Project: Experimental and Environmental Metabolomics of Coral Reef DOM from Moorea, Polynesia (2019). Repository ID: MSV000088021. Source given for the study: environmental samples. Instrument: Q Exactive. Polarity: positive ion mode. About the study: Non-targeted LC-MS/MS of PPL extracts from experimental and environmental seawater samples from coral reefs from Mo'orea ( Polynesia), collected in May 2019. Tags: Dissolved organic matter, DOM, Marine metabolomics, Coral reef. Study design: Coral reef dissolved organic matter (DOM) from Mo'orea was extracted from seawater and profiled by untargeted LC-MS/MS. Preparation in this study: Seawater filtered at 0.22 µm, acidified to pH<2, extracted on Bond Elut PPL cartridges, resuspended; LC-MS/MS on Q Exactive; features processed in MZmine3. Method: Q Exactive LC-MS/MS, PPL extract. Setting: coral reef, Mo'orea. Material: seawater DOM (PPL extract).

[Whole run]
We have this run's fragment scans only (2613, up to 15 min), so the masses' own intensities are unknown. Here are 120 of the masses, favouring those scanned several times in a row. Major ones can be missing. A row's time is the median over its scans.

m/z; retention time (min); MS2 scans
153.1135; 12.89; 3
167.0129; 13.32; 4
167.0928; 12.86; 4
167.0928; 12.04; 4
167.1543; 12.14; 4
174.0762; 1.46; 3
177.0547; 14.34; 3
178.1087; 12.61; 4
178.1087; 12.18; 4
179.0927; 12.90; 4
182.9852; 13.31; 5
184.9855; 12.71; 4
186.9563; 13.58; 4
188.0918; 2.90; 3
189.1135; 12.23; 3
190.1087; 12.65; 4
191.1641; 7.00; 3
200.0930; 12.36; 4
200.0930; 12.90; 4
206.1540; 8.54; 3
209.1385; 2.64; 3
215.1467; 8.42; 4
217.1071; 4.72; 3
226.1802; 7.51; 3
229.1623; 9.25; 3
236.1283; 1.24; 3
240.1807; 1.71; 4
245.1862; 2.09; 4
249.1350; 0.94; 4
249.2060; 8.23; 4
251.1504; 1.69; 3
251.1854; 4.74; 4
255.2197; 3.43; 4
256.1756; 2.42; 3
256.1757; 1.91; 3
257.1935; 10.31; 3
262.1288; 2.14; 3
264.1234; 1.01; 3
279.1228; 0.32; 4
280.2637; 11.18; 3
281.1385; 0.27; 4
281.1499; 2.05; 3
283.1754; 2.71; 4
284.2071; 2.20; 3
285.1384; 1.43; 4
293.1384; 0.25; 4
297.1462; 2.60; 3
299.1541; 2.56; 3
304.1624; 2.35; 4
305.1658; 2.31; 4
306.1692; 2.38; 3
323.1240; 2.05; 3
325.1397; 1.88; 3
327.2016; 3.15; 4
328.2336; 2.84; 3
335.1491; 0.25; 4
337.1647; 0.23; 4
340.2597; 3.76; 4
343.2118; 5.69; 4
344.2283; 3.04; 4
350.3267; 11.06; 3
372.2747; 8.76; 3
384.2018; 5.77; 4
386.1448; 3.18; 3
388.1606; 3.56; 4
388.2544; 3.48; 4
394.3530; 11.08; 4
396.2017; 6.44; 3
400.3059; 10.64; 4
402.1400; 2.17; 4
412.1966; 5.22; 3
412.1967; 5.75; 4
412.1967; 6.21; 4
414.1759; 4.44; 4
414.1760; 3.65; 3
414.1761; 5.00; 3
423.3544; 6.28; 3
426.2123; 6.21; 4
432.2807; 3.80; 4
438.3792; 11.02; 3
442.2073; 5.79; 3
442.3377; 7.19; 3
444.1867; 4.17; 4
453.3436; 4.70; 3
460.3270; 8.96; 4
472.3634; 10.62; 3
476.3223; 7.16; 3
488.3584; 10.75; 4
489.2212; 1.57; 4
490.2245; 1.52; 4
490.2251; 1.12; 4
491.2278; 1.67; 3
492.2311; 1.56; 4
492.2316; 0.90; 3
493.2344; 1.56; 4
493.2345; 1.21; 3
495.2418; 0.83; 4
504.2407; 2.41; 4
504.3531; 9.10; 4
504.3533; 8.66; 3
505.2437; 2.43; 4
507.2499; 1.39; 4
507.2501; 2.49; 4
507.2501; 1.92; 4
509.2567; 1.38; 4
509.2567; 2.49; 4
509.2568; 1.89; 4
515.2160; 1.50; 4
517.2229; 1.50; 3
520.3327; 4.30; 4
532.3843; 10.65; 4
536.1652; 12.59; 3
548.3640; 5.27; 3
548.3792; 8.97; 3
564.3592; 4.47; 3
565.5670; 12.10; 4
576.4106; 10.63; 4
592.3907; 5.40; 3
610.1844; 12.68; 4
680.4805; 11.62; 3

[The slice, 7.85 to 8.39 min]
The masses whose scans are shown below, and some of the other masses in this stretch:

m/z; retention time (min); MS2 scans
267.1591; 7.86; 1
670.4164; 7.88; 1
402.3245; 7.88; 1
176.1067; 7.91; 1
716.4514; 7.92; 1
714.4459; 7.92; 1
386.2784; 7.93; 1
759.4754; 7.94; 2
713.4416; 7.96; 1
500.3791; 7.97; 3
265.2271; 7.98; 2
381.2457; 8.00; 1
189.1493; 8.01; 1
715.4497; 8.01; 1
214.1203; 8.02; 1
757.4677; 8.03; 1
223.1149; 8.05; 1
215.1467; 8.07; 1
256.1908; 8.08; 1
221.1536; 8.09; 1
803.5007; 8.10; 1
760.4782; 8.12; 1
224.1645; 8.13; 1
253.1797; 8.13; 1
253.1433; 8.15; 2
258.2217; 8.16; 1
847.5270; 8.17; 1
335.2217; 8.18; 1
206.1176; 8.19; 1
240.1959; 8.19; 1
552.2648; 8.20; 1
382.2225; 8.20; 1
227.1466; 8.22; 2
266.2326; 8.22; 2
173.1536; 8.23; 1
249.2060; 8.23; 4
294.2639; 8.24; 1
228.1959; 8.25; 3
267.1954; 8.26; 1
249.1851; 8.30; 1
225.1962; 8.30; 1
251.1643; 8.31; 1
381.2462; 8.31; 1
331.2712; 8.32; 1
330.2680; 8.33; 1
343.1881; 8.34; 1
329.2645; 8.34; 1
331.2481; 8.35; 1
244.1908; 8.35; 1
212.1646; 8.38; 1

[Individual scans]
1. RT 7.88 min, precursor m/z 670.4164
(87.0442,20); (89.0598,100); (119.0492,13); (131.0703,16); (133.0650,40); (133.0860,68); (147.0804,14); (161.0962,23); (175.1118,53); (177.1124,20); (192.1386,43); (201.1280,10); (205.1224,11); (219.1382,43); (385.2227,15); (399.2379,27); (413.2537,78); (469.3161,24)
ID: Best ion formula, uncertain: C35H60NO11+.

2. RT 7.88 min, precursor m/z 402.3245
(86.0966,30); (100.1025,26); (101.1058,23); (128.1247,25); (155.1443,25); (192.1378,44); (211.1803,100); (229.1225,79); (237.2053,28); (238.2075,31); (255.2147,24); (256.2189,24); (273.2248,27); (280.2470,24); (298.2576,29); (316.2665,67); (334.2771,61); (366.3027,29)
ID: Losses from the precursor: 2 H2O to 366.3027. Small ions: 86.0966 C5H12N+. Often a marker: 86.0966 (leucine or isoleucine immonium); isomers are possible.

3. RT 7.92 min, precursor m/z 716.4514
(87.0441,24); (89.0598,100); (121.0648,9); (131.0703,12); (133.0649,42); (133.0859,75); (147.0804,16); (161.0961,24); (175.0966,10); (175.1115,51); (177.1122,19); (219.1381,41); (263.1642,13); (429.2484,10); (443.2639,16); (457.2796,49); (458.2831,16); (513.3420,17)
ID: Small ions: 133.0859 C6H13O3+, 131.0703 C6H11O3+, 121.0648 C8H9O+, 89.0598 C4H9O2+, 87.0441 C4H7O2+. Often a marker: 133.0859 (polyethylene glycol unit), 89.0598 (polyethylene glycol unit); isomers are possible.

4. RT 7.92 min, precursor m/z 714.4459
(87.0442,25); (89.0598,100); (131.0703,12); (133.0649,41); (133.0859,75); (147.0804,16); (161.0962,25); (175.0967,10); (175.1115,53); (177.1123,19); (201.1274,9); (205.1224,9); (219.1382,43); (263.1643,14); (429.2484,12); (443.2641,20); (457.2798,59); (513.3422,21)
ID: Small ions: 133.0859 C6H13O3+, 131.0703 C6H11O3+, 89.0598 C4H9O2+, 87.0442 C4H7O2+. Often a marker: 133.0859 (polyethylene glycol unit), 89.0598 (polyethylene glycol unit); isomers are possible.

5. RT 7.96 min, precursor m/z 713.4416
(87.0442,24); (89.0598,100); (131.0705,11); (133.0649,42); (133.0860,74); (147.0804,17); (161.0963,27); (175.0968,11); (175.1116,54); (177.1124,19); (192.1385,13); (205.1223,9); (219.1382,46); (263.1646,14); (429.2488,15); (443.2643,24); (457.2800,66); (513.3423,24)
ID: Tentative formulas, best first: C37H65N2O9S+, score 0.14. Small ions: 133.0860 C6H13O3+, 131.0705 C6H11O3+, 89.0598 C4H9O2+, 87.0442 C4H7O2+. Often a marker: 133.0860 (polyethylene glycol unit), 89.0598 (polyethylene glycol unit); isomers are possible.

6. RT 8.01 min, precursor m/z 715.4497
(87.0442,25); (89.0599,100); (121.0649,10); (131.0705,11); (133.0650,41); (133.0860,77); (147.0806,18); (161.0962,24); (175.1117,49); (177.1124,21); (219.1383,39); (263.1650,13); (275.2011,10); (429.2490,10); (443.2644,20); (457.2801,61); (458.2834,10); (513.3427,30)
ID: Small ions: 133.0860 C6H13O3+, 131.0705 C6H11O3+, 121.0649 C8H9O+, 89.0599 C4H9O2+, 87.0442 C4H7O2+. Often a marker: 133.0860 (polyethylene glycol unit), 89.0599 (polyethylene glycol unit); isomers are possible.

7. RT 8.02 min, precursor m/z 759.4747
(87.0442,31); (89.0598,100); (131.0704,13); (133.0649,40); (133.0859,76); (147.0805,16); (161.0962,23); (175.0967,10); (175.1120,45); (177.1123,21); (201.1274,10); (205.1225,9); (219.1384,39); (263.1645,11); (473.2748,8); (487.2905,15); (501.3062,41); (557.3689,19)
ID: Tentative formulas, best first: C37H67N4O12+, score 0.11. Small ions: 133.0859 C6H13O3+, 131.0704 C6H11O3+, 89.0598 C4H9O2+, 87.0442 C4H7O2+. Often a marker: 133.0859 (polyethylene glycol unit), 89.0598 (polyethylene glycol unit); isomers are possible.

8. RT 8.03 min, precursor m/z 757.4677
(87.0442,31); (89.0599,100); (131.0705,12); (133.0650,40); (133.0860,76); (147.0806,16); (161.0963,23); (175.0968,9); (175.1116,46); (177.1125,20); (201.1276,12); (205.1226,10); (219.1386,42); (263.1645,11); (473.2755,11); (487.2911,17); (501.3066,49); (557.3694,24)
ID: Small ions: 133.0860 C6H13O3+, 131.0705 C6H11O3+, 89.0599 C4H9O2+, 87.0442 C4H7O2+. Often a marker: 133.0860 (polyethylene glycol unit), 89.0599 (polyethylene glycol unit); isomers are possible.

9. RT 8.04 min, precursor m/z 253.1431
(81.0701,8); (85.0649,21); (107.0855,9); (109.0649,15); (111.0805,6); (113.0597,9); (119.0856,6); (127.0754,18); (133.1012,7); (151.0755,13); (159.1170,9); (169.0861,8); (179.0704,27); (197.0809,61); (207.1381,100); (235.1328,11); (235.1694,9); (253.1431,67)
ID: C14H21O4+; most likely C14H20O4 as [M+H]+. No structure assigned.

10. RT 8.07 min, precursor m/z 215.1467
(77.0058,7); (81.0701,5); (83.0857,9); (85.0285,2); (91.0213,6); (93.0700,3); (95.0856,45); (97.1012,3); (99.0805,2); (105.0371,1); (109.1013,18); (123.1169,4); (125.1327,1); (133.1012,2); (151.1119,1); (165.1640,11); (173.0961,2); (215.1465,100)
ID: C12H23OS+; most likely C12H22OS as [M+H]+. No structure assigned.

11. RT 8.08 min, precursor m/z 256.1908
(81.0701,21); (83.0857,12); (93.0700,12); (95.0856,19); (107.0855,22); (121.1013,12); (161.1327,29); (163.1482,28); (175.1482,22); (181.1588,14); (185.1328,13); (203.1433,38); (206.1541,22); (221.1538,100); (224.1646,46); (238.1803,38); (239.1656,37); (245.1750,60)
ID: The ion is C14H26NO3+.

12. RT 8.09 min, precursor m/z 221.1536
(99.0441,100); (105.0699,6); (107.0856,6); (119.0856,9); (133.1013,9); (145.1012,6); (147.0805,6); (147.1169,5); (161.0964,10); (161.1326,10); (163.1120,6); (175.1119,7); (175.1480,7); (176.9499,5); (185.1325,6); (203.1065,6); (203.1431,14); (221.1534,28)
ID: The ion is C14H21O2+.

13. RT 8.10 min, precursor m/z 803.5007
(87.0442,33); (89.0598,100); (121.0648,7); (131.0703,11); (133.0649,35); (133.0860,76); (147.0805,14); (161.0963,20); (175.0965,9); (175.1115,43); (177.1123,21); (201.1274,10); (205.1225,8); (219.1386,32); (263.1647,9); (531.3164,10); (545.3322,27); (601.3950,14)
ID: Small ions: 133.0860 C6H13O3+, 131.0703 C6H11O3+, 121.0648 C8H9O+, 89.0598 C4H9O2+, 87.0442 C4H7O2+. Often a marker: 133.0860 (polyethylene glycol unit), 89.0598 (polyethylene glycol unit); isomers are possible.

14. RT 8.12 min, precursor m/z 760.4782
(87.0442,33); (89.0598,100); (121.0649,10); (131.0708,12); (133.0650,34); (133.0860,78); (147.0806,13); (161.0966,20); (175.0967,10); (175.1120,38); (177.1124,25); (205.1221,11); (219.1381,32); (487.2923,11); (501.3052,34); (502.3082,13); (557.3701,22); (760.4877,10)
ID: Small ions: 133.0860 C6H13O3+, 131.0708 C6H11O3+, 121.0649 C8H9O+, 89.0598 C4H9O2+, 87.0442 C4H7O2+. Often a marker: 133.0860 (polyethylene glycol unit), 89.0598 (polyethylene glycol unit); isomers are possible.

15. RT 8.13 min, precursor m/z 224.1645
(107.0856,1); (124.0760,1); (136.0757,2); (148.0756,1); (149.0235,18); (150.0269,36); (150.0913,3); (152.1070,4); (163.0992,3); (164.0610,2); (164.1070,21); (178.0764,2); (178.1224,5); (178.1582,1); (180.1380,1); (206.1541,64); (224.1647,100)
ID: The ion is C13H22NO2+.

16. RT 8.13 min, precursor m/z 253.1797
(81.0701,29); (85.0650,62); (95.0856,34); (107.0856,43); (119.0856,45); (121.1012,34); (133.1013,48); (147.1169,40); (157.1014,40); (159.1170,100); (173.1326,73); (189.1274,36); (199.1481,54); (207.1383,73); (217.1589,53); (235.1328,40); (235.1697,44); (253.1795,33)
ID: C15H25O3+; most likely C15H24O3 as [M+H]+. No structure assigned.

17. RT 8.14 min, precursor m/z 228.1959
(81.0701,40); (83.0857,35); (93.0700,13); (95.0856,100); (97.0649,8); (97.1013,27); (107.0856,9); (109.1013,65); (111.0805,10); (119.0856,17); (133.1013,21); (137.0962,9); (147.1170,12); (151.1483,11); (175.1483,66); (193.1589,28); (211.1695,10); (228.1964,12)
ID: The ion is C13H26NO2+.

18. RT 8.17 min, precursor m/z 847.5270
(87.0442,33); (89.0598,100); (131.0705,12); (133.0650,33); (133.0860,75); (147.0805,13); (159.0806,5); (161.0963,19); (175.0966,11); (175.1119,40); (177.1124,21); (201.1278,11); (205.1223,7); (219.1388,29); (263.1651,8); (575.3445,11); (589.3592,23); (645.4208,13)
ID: Small ions: 133.0860 C6H13O3+, 131.0705 C6H11O3+, 89.0598 C4H9O2+, 87.0442 C4H7O2+. Often a marker: 133.0860 (polyethylene glycol unit), 89.0598 (polyethylene glycol unit); isomers are possible.

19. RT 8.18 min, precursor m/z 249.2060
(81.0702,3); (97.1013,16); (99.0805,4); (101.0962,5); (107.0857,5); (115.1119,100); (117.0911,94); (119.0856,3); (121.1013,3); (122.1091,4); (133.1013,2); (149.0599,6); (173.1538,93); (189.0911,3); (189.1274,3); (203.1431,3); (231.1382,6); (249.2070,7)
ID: The ion is C13H29O4+.

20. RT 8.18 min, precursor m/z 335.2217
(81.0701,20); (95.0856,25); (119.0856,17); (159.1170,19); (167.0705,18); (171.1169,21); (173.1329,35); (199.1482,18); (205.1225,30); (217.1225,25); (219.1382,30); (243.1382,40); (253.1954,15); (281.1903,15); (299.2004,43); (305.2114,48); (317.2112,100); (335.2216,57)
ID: The ion is C20H31O4+.

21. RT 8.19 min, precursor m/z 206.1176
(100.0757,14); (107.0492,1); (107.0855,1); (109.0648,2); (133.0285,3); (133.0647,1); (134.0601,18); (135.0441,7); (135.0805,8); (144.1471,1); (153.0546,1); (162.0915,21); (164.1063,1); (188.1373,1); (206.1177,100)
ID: The ion is C12H16NO2+.

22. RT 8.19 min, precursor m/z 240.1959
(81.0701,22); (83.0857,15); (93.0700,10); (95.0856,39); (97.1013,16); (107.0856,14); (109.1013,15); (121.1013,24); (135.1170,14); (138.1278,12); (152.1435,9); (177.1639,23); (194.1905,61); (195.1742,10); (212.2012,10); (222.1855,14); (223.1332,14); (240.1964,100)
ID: The ion is C14H26NO2+.

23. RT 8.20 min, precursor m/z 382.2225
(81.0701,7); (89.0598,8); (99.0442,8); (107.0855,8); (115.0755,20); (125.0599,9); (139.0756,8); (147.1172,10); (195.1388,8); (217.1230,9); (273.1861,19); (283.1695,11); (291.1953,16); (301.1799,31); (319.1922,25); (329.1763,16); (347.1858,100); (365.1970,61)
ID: C20H32NO6+; most likely C20H28O6 as [M+NH4]+. No structure assigned.

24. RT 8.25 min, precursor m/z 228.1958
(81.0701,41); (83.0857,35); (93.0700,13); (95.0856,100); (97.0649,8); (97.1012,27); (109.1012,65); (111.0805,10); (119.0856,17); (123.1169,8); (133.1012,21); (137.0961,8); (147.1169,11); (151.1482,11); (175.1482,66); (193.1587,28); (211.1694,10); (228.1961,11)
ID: The ion is C13H26NO2+.

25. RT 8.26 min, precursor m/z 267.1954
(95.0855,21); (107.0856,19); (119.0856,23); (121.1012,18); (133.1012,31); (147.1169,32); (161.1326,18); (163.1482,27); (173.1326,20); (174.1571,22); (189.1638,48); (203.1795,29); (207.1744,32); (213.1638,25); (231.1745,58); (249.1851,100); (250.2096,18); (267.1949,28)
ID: C16H27O3+; most likely C16H26O3 as [M+H]+. No structure assigned.

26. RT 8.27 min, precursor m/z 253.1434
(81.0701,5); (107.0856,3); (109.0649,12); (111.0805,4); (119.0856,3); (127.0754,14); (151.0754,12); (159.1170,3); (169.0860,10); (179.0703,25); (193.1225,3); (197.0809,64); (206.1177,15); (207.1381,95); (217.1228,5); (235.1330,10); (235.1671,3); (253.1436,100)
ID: C14H21O4+; most likely C14H20O4 as [M+H]+. No structure assigned.

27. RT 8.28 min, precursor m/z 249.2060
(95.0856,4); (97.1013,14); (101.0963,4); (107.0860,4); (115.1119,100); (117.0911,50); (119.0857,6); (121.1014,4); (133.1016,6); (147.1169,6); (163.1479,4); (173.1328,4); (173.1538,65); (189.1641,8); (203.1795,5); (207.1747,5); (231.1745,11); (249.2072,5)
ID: C13H29O4+; most likely C13H28O4 as [M+H]+. No structure assigned. Likely class: Organooxygen compounds.

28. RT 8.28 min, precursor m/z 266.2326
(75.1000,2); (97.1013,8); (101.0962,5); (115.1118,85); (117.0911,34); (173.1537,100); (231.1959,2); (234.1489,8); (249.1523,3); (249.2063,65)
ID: Appears at about the same time as scan 27, and the two masses fit one molecule, C13H28O4, as [M+H]+ there and [M+NH4]+ here. [M+NH4]+ of C13H28O4, probably Tri(propylene glycol) butyl ether, CCCCOCC(C)OCC(C)OCC(C)O.
Chance of each structure for C13H28O4 [M+NH4]+:
  Tri(propylene glycol) butyl ether, CCCCOCC(C)OCC(C)OCC(C)O, p=0.71
  3-[3-(3-butoxypropoxy)propoxy]propan-1-ol, CCCCOCCCOCCCOCCCO, p=0.08
  something else, p=0.21

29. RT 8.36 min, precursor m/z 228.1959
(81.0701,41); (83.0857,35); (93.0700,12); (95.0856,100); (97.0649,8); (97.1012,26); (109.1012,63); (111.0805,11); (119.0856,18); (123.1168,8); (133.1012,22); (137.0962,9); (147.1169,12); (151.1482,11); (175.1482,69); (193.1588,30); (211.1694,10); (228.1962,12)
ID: The ion is C13H26NO2+.

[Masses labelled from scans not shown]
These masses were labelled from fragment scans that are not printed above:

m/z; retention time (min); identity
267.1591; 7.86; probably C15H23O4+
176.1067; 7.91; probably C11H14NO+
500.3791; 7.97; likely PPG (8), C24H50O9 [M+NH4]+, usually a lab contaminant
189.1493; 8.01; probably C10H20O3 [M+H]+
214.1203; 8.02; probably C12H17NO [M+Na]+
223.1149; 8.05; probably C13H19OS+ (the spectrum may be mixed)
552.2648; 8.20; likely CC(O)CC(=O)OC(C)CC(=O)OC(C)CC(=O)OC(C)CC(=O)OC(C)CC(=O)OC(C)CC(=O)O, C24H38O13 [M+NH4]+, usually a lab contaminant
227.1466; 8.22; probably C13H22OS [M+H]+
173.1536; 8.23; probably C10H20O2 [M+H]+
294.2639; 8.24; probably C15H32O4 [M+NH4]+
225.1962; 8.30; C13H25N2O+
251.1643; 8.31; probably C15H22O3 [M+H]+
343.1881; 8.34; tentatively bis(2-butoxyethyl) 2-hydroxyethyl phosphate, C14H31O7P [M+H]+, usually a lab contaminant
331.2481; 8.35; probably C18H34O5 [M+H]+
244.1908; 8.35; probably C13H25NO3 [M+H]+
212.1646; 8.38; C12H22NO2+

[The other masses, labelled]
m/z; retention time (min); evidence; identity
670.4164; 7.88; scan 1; tentatively C35H60NO11+
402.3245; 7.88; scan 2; unassigned
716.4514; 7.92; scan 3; unassigned
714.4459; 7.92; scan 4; unassigned
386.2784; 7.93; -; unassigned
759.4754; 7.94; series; likely a PEG-type polymer or detergent, one of a series 44.026 Da apart in neutral mass
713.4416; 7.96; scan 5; unassigned
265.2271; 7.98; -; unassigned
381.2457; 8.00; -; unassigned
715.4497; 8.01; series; likely a PEG-type polymer or detergent, one of a series 44.026 Da apart in neutral mass
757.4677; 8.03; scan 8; unassigned
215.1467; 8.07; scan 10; probably C12H22OS [M+H]+
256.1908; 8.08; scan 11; C14H26NO3+
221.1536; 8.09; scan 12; C14H21O2+
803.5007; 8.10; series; likely a PEG-type polymer or detergent, one of a series 44.026 Da apart in neutral mass
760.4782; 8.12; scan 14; unassigned
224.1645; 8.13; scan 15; C13H22NO2+
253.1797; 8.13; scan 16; probably C15H24O3 [M+H]+
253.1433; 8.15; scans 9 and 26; probably C14H20O4 [M+H]+
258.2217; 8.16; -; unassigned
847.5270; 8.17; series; likely a PEG-type polymer or detergent, one of a series 44.026 Da apart in neutral mass
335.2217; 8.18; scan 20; C20H31O4+
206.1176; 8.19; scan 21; C12H16NO2+
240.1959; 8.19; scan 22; C14H26NO2+
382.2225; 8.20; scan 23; probably C20H28O6 [M+NH4]+
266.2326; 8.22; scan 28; likely Tri(propylene glycol) butyl ether, C13H28O4 [M+NH4]+, usually a lab contaminant
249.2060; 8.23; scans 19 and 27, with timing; probably [M+H]+ of the molecule that gives 266.2326 (likely Tri(propylene glycol) butyl ether), usually a lab contaminant
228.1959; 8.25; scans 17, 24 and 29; C13H26NO2+
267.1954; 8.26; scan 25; probably C16H26O3 [M+H]+, in a PEG-type series, so probably a contaminant
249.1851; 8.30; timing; probably [M+H-H2O]+ of the molecule that gives 267.1954 (C16H26O3), in a PEG-type series, so probably a contaminant
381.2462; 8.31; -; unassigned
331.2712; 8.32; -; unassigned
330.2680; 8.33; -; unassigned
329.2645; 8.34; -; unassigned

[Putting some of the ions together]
- At 8.22 min, 2 masses probably come from one molecule, likely Tri(propylene glycol) butyl ether (C13H28O4), usually a lab contaminant: 266.2326 [M+NH4]+ and 249.2060 [M+H]+.
- At 8.26 min, 2 masses probably come from one molecule, C16H26O3, in a PEG-type series, so probably a contaminant: 267.1954 [M+H]+ and 249.1851 [M+H-H2O]+.